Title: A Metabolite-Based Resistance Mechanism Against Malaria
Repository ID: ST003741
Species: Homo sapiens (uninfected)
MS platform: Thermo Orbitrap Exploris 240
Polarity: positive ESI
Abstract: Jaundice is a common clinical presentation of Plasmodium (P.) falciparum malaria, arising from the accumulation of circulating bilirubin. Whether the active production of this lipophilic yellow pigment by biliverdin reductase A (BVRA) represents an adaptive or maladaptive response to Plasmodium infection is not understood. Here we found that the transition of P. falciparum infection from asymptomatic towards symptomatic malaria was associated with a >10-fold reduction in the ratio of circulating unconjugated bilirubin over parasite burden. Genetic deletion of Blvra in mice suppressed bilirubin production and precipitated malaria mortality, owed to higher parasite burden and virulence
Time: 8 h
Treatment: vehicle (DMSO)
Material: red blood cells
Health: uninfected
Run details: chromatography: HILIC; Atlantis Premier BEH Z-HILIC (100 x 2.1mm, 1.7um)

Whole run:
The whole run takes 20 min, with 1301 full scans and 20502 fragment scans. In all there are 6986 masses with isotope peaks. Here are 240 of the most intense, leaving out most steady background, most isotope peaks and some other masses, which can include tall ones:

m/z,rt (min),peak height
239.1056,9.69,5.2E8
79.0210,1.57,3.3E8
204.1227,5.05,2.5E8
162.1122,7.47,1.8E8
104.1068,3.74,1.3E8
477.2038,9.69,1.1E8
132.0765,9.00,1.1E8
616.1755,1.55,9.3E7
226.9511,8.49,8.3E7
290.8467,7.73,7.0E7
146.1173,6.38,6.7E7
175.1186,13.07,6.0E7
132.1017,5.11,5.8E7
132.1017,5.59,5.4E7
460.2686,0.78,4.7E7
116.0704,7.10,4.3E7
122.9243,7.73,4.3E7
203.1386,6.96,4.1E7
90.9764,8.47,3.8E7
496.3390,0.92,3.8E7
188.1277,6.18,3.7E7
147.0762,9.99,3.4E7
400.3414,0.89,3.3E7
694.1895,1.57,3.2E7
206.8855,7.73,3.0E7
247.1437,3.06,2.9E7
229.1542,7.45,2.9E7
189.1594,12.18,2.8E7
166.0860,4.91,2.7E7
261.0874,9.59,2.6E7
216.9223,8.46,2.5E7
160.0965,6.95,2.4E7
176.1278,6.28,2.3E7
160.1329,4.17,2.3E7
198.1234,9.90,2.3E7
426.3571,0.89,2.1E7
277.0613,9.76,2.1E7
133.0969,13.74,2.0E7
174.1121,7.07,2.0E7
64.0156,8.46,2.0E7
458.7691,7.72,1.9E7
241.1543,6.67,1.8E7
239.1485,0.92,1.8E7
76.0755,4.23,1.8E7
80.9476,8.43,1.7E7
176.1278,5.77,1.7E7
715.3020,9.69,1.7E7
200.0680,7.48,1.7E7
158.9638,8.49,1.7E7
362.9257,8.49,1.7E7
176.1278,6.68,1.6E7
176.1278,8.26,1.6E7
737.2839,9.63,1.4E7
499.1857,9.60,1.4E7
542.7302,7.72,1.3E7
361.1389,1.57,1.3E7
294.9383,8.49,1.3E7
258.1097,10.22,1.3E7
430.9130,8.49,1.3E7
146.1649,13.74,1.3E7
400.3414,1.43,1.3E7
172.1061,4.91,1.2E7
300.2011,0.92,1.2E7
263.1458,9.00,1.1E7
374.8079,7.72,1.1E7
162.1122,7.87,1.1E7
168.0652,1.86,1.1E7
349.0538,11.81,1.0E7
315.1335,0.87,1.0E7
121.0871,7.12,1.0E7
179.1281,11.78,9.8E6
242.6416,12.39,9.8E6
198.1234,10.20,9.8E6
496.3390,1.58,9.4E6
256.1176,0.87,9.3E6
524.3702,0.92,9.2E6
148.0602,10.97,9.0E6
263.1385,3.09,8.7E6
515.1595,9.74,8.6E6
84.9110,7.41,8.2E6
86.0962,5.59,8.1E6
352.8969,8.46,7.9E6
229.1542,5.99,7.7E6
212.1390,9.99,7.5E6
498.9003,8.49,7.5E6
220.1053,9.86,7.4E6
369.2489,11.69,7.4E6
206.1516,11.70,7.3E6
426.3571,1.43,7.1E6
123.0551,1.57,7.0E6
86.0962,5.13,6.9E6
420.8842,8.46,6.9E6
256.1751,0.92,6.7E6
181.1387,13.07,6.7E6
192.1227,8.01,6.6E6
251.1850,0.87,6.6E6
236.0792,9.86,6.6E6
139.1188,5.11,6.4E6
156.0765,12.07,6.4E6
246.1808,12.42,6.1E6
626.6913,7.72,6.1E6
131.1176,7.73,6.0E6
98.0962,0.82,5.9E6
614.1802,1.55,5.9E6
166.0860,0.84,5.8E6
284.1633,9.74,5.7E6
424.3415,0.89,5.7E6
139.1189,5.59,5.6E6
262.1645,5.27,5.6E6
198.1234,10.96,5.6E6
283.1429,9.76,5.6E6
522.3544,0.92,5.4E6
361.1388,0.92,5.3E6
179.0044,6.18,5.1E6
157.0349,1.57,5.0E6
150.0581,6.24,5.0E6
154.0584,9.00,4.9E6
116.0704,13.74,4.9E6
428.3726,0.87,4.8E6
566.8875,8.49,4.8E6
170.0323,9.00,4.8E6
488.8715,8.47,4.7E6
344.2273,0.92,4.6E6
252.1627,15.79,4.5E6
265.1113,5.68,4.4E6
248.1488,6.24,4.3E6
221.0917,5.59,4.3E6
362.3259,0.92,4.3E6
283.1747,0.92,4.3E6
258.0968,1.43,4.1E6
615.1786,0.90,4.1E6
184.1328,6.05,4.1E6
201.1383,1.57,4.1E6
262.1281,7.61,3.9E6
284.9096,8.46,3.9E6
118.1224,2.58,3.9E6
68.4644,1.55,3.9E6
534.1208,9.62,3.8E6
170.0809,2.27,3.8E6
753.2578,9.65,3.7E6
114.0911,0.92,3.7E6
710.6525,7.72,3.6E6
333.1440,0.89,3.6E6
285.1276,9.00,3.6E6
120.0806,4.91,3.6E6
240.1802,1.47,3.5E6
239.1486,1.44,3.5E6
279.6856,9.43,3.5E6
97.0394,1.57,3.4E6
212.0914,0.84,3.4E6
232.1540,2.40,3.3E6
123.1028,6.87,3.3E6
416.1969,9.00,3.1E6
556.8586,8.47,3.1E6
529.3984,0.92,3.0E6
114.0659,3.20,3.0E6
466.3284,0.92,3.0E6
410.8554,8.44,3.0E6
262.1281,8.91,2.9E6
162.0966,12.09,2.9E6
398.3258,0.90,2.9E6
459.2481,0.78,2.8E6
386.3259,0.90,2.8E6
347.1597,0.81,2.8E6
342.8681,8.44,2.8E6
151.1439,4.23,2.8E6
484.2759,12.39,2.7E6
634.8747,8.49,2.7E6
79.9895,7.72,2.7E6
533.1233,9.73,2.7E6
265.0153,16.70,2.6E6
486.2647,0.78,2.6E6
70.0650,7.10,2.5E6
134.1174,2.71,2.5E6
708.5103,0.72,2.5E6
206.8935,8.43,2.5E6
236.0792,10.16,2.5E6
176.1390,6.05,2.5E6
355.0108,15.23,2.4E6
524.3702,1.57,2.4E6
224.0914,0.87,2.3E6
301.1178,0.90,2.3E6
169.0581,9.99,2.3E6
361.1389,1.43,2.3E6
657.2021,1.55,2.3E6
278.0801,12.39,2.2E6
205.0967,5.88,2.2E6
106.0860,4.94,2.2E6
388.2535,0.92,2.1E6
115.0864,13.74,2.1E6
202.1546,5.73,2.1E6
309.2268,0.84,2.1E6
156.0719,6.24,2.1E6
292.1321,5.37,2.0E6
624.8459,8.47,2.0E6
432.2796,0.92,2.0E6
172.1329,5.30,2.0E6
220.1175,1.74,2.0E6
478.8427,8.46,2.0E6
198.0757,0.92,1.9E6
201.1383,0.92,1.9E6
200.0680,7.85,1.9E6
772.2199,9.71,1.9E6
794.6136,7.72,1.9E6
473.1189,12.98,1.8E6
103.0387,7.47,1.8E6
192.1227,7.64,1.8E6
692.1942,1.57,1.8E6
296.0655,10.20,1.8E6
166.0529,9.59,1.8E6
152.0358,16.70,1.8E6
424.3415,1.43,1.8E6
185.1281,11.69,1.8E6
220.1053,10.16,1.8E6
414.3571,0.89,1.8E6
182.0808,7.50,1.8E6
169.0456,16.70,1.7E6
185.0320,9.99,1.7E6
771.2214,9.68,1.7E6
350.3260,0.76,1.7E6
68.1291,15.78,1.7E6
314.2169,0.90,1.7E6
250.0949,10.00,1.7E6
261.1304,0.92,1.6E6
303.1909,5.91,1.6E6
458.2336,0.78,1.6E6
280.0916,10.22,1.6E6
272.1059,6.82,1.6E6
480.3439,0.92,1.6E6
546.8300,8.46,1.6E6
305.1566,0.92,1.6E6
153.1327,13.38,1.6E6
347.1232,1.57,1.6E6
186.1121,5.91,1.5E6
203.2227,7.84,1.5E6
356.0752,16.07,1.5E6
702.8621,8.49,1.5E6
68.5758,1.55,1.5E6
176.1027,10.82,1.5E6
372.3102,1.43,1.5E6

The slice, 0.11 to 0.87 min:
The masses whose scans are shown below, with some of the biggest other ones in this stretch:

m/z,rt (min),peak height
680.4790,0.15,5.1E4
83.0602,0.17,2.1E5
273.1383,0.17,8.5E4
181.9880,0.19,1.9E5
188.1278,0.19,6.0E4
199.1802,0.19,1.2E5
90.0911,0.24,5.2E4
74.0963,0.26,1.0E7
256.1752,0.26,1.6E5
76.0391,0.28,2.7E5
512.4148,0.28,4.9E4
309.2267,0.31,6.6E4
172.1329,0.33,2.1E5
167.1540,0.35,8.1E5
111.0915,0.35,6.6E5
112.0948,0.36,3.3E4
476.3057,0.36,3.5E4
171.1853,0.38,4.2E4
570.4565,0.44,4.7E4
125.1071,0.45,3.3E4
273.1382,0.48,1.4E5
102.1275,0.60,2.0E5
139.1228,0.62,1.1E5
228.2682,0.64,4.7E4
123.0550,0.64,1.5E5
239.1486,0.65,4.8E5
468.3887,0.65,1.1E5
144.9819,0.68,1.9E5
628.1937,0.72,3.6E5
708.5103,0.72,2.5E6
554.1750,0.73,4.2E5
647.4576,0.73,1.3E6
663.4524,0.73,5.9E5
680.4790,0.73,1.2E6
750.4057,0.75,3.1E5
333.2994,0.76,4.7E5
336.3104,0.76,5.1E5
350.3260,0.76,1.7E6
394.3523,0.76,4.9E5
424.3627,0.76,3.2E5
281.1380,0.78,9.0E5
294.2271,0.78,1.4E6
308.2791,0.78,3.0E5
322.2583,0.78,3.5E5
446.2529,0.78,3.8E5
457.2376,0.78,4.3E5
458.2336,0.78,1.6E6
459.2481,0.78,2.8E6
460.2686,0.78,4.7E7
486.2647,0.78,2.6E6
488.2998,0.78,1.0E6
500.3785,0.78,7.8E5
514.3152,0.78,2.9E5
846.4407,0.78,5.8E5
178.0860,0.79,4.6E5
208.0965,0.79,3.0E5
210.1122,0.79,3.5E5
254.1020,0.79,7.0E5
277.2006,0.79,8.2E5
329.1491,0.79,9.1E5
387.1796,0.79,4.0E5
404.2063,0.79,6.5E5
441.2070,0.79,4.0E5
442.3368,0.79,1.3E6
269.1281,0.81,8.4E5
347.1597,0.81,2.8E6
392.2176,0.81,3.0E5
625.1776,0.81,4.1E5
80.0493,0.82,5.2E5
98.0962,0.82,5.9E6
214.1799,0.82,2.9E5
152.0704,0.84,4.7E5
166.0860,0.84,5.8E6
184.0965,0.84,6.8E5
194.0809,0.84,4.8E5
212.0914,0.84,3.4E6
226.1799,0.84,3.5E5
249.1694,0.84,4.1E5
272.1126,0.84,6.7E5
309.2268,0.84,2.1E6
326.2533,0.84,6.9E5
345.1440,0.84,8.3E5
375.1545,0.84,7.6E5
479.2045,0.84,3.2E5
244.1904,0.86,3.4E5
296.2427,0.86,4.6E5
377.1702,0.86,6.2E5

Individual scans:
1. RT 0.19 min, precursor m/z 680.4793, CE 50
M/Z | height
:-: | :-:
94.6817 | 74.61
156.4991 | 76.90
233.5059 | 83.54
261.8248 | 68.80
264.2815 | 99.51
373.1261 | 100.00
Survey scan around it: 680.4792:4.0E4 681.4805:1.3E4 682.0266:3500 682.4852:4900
Best ion formula, uncertain: C42H67NO4P+. This ion alone may not settle the call. Some main peaks are unassigned, so the spectrum may be mixed.

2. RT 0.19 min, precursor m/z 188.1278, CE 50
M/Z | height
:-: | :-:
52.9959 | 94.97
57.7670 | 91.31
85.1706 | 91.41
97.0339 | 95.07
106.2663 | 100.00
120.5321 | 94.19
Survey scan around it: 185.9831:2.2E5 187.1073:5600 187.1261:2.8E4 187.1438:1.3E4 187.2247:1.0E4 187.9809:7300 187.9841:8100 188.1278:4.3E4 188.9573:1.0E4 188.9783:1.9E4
Best ion formula, uncertain: C9H18NO3+. This scan alone may not settle the call. Some main peaks are unassigned, so the spectrum may be mixed.

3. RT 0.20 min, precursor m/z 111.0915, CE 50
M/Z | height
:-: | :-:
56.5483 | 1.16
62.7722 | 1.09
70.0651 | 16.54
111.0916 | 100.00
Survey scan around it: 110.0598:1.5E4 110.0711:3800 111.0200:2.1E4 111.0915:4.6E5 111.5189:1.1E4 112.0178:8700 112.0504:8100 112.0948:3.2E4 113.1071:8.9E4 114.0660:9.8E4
The ion is C6H11N2+. This scan alone may not settle the call.

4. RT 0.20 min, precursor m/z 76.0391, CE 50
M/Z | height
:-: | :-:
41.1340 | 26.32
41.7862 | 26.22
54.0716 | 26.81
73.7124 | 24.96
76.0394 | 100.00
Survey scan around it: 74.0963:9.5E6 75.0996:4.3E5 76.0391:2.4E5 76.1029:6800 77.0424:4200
Best ion formula, uncertain: C2H6NO2+. This scan alone may not settle the call. Some main peaks are unassigned, so the spectrum may be mixed.

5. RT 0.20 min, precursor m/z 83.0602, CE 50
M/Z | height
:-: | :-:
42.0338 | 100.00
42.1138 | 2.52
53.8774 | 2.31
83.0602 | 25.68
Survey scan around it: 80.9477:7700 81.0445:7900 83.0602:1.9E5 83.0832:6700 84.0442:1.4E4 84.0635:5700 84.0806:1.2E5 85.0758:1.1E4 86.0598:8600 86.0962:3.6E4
The ion is C4H7N2+. This scan alone may not settle the call.

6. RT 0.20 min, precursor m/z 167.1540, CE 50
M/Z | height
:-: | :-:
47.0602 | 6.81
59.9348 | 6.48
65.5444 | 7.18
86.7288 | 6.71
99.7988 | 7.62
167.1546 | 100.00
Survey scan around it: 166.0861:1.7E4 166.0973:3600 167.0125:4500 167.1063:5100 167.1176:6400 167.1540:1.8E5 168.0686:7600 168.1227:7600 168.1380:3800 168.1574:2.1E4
Best ion formula, uncertain: C10H19N2+. This scan alone may not settle the call.

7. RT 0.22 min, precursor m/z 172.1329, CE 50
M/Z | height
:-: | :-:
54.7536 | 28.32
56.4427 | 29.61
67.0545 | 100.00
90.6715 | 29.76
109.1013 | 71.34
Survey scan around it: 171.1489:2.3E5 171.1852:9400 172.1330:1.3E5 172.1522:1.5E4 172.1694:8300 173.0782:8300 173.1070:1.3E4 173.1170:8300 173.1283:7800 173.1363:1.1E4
The ion is C9H18NO2+.

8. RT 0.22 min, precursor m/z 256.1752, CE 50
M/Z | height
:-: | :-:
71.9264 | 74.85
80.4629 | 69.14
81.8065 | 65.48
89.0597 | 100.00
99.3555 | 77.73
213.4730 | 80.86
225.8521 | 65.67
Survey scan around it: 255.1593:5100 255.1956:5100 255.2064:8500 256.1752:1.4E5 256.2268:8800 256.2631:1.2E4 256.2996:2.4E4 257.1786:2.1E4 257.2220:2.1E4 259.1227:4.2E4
The ion is C10H26NO6+. This ion alone may not settle the call. Some main peaks are unassigned, so the spectrum may be mixed.

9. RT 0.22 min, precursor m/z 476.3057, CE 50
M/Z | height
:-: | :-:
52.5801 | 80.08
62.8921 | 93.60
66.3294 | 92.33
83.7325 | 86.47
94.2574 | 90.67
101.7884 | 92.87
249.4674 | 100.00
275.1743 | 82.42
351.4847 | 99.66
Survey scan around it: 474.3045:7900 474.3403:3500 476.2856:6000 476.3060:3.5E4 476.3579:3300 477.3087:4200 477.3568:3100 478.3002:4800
Best ion formula, uncertain: C20H46NO11+. This scan alone may not settle the call. Some main peaks are unassigned, so the spectrum may be mixed.

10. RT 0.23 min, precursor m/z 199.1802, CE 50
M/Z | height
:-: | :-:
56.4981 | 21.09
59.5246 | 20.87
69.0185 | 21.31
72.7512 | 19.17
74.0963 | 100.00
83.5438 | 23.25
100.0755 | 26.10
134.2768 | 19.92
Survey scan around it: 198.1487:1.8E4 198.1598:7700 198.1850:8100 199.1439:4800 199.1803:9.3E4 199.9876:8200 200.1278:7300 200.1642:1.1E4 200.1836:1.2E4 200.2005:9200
Ion C11H23N2O+, likely [M+H]+ of C11H22N2O; structure open. Class: Organic carbonic acids and derivatives.
Chance of each structure for C11H22N2O [M+H]+: 3-cyclohexyl-1,1-diethylurea, CCN(CC)C(=O)NC1CCCCC1, p=41%; none of these, p=59%

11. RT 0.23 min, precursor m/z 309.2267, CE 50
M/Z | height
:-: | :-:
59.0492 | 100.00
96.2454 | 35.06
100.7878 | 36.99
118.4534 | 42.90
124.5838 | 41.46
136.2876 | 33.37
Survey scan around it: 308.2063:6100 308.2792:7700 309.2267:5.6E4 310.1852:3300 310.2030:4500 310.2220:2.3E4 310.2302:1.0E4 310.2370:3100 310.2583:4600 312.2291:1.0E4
The ion is C15H33O6+. This scan alone may not settle the call. Some main peaks are unassigned, so the spectrum may be mixed.

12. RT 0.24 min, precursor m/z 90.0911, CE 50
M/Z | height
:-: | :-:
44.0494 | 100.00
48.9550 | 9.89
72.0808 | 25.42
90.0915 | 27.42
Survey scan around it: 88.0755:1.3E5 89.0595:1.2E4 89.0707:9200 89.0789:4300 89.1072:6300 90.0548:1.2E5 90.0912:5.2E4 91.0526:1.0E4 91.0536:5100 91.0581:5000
Ion C4H12NO+, likely [M+H]+ of C4H11NO; structure open. The spectrum may be mixed.
Chance of each structure for C4H11NO [M+H]+: Dimethylethanolamine, CN(C)CCO, p=41%; 2-(ethylamino)ethanol, CCNCCO, p=10%; none of these, p=49%

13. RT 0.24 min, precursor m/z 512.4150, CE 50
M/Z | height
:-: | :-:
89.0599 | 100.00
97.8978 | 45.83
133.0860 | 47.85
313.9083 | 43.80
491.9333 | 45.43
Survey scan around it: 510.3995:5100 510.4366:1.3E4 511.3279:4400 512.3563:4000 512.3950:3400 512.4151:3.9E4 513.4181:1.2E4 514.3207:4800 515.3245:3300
Tentatively CCCCCCOCCOCCOCCOCCOCCOCCOCCOCCCCCC or a related isomer (C26H54O8, [M+NH4]+).

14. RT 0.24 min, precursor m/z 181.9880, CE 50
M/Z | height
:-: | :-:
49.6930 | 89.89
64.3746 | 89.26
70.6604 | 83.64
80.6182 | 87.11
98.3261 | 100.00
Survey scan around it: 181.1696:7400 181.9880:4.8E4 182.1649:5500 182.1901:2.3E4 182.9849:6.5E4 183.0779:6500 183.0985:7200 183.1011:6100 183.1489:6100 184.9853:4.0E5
Likely inorganic or metal-containing ion. This scan alone may not settle the call.

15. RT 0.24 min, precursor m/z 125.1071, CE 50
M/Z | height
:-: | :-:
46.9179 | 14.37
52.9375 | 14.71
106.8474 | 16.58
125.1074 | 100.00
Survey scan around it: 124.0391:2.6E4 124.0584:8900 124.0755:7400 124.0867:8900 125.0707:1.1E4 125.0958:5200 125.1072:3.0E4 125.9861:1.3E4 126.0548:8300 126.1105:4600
The ion is C7H13N2+. This scan alone may not settle the call.

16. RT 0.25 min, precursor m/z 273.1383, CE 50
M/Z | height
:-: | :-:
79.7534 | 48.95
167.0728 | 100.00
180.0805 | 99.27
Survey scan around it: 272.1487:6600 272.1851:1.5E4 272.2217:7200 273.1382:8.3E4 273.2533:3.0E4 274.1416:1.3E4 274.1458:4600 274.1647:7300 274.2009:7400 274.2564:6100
Best ion formula, uncertain: C19H17N2+.

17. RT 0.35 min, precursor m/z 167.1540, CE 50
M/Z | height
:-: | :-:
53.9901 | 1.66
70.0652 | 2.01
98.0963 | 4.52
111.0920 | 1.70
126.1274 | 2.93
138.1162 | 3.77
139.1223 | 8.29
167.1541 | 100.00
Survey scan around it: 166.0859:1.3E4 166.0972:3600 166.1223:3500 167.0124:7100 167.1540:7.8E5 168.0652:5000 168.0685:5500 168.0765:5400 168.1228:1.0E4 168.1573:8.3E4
The ion is C10H19N2+.

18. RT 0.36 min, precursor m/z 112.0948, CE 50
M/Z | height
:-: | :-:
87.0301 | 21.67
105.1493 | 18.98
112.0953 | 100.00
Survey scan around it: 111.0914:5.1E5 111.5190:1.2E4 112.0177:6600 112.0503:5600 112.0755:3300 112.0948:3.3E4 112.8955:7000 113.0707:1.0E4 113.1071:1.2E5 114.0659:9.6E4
Best ion formula, uncertain: C6H11N2+. What was isolated is the M+1 isotope of that ion.

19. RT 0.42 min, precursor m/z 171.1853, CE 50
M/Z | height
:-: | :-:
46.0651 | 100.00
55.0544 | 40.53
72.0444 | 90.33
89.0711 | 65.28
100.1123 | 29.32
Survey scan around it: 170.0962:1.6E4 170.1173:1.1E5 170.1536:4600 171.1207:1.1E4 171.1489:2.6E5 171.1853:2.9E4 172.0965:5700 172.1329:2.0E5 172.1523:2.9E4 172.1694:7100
Ion C10H23N2+, likely [M+H]+ of C10H22N2; structure open. The spectrum may be mixed.

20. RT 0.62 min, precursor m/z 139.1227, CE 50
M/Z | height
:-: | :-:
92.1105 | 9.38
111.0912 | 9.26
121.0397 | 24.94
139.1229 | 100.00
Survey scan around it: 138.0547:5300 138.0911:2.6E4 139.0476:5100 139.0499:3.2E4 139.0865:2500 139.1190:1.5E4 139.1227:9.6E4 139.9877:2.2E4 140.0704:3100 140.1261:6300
The ion is C8H15N2+. This scan alone may not settle the call.

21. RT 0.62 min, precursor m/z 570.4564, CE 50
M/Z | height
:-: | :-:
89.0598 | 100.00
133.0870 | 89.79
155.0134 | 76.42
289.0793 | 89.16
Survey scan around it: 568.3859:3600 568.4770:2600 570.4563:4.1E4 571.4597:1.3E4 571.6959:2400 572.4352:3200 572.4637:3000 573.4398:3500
Best ion formula, uncertain: C29H64NO9+. This scan alone may not settle the call.

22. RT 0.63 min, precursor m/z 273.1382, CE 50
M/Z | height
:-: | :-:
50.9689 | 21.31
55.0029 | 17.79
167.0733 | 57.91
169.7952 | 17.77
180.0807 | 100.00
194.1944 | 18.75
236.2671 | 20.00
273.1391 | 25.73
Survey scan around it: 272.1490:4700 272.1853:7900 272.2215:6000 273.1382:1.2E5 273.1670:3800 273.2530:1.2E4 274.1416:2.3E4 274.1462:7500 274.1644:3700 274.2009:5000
The ion is C19H17N2+. This scan alone may not settle the call.

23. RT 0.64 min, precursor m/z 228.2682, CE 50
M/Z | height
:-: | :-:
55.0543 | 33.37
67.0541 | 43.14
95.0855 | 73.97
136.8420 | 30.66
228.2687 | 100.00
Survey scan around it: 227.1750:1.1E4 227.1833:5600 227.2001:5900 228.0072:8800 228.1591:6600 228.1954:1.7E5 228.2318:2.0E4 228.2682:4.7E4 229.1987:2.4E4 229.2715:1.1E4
The ion is C15H34N+. The spectrum may be mixed.

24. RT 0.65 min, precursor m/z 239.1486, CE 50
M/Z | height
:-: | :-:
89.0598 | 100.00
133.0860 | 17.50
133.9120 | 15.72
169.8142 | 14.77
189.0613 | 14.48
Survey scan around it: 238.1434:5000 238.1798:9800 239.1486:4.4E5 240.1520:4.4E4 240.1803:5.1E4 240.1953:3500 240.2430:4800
Tentatively pentaethylene glycol, OCCOCCOCCOCCOCCO (C10H22O6, [M+H]+).
Chance of each structure for C10H22O6 [M+H]+: pentaethylene glycol, OCCOCCOCCOCCOCCO, p=59%; none of these, p=41%

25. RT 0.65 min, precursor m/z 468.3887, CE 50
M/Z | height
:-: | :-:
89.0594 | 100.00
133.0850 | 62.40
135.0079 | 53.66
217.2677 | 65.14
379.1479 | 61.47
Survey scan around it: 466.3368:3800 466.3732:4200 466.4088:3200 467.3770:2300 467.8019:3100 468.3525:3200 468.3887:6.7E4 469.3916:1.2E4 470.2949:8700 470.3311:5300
Best ion formula, uncertain: C24H54NO7+. This scan alone may not settle the call.

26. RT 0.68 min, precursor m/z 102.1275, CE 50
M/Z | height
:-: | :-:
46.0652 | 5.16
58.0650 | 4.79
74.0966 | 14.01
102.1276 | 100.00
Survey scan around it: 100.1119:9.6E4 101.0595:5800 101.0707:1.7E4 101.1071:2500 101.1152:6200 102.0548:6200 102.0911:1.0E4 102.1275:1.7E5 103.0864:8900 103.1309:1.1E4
Tentatively Triethylamine, CCN(CC)CC or a related isomer (C6H15N, [M+H]+). Class: Organonitrogen compounds.
Chance of each structure for C6H15N [M+H]+: Triethylamine, CCN(CC)CC, p=48%; none of these, p=52%

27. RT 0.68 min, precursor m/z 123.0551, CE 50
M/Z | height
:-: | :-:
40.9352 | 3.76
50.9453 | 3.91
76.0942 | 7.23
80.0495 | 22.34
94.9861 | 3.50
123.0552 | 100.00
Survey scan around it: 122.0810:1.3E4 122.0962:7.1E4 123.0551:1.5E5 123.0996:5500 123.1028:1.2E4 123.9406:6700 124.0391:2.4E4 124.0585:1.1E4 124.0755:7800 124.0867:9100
Ion C6H7N2O+, likely [M+H]+ of C6H6N2O; structure open.
Chance of each structure for C6H6N2O [M+H]+: Nicotinamide, NC(=O)c1cccnc1, p=43%; Isonicotinamide, NC(=O)c1ccncc1, p=9%; 4H-pyrrolo[1,2-e][1,2,5]oxadiazine, C1=NOc2cccn2C1, p=6%; none of these, p=42%

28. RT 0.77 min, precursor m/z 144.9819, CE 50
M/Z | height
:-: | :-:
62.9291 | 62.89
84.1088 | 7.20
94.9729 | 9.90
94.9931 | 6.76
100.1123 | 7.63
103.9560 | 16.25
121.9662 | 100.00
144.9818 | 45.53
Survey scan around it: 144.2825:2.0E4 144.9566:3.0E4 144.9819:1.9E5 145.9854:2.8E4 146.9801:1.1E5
Likely inorganic or metal-containing ion.

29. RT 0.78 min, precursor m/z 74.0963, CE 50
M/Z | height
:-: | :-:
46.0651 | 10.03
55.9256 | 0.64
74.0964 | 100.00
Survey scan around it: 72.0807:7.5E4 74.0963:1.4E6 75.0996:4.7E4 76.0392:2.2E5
The ion is C4H12N+. Class: Organonitrogen compounds. This scan alone may not settle the call.

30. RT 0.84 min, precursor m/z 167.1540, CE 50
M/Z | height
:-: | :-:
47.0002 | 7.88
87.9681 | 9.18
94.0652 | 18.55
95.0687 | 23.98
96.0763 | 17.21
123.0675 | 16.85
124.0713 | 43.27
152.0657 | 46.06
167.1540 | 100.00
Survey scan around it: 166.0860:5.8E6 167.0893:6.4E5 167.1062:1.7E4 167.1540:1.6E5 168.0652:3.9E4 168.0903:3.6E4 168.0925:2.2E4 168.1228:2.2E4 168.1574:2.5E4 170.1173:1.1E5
Best ion formula, uncertain: C10H19N2+. This scan alone may not settle the call. The spectrum may be mixed.

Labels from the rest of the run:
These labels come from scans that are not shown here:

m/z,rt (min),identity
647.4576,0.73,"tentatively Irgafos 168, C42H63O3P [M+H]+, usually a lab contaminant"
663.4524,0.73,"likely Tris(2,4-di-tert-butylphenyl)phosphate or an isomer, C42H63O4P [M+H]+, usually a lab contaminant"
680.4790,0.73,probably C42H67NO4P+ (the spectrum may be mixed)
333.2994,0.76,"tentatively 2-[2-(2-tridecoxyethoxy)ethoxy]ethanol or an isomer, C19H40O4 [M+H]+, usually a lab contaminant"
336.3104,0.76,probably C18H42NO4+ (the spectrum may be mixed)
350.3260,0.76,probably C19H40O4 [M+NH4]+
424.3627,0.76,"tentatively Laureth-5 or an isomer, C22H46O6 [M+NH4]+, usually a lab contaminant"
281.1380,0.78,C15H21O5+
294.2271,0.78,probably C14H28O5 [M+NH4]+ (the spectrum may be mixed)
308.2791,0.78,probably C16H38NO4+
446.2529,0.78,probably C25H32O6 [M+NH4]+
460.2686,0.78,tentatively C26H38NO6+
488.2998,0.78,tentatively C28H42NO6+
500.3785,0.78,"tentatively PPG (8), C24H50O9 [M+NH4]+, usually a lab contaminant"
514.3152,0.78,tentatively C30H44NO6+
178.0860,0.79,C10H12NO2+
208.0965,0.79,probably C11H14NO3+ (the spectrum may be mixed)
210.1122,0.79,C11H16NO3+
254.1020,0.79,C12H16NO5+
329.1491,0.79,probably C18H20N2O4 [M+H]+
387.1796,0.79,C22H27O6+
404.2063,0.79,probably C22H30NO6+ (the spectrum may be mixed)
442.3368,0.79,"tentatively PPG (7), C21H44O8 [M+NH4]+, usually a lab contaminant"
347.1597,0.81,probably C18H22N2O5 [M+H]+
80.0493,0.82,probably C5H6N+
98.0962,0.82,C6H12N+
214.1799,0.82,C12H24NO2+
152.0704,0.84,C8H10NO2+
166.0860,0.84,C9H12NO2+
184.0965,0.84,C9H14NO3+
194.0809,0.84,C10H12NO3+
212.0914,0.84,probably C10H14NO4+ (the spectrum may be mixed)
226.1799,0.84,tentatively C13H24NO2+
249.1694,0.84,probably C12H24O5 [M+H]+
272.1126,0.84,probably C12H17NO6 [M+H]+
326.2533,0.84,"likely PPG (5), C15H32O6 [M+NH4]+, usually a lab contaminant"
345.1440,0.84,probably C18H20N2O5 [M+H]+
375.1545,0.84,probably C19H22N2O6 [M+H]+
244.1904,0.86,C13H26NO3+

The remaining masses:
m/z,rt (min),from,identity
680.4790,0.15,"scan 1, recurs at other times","tentatively C42H67NO4P+ (the spectrum may be mixed) (perhaps background, or a peak's tail)"
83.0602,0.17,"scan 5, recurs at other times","probably C4H7N2+ (perhaps background, or a peak's tail)"
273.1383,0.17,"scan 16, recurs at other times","tentatively C19H17N2+ (perhaps background, or a peak's tail)"
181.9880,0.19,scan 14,probably an inorganic or metal-containing ion
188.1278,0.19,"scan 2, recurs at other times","tentatively C9H18NO3+ (the spectrum may be mixed) (perhaps background, or a peak's tail)"
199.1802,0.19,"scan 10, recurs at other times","probably C11H22N2O [M+H]+ (perhaps background, or a peak's tail)"
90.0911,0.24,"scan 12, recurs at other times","probably C4H11NO [M+H]+ (the spectrum may be mixed) (perhaps background, or a peak's tail)"
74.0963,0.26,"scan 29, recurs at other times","probably C4H12N+ (perhaps background, or a peak's tail)"
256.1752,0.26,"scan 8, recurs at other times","probably C10H26NO6+ (the spectrum may be mixed) (perhaps background, or a peak's tail)"
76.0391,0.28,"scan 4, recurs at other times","tentatively C2H6NO2+ (the spectrum may be mixed) (perhaps background, or a peak's tail)"
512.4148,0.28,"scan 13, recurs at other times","tentatively CCCCCCOCCOCCOCCOCCOCCOCCOCCOCCCCCC or an isomer, C26H54O8 [M+NH4]+, usually a lab contaminant (perhaps background, or a peak's tail)"
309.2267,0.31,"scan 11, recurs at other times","probably C15H33O6+ (the spectrum may be mixed) (perhaps background, or a peak's tail)"
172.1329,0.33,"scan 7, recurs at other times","C9H18NO2+ (perhaps background, or a peak's tail)"
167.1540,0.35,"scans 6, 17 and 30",tentatively C10H19N2+
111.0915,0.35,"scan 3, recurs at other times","probably C6H11N2+ (perhaps background, or a peak's tail)"
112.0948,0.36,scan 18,perhaps an isotope peak of C6H11N2+
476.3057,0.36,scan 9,tentatively C20H46NO11+ (the spectrum may be mixed)
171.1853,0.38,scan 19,probably C10H22N2 [M+H]+ (the spectrum may be mixed)
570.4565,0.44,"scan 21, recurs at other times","tentatively C29H64NO9+ (perhaps background, or a peak's tail)"
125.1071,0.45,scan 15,probably C7H13N2+
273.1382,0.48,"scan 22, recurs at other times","probably C19H17N2+ (perhaps background, or a peak's tail)"
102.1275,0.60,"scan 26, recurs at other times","tentatively Triethylamine or an isomer, C6H15N [M+H]+, usually a lab contaminant (perhaps background, or a peak's tail)"
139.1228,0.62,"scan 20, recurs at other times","probably C8H15N2+ (perhaps background, or a peak's tail)"
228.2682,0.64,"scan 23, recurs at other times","probably C15H34N+ (the spectrum may be mixed) (perhaps background, or a peak's tail)"
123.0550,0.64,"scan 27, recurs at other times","probably C6H6N2O [M+H]+ (perhaps background, or a peak's tail)"
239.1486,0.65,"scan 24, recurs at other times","tentatively pentaethylene glycol, C10H22O6 [M+H]+, usually a lab contaminant (perhaps background, or a peak's tail)"
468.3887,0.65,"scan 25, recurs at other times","tentatively C24H54NO7+ (perhaps background, or a peak's tail)"
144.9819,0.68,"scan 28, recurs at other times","probably an inorganic or metal-containing ion (perhaps background, or a peak's tail)"
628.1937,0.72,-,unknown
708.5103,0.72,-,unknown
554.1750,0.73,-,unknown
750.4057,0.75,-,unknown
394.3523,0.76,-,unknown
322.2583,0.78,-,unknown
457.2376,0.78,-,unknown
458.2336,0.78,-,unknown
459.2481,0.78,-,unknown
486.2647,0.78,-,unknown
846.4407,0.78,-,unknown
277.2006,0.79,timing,probably [M+H]+ of the molecule that gives 294.2271 (C14H28O5)
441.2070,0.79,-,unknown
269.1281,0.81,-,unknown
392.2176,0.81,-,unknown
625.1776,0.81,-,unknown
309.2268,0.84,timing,"probably [M+H]+ of the molecule that gives 326.2533 (likely PPG (5)), usually a lab contaminant"
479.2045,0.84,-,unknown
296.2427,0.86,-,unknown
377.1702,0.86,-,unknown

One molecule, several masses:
- At 0.78 min, 2 masses probably come from one molecule, C14H28O5: 294.2271 [M+NH4]+ and 277.2006 [M+H]+.
- At 0.84 min, 2 masses probably come from one molecule, likely PPG (5) (C15H32O6), usually a lab contaminant: 326.2533 [M+NH4]+ and 309.2268 [M+H]+.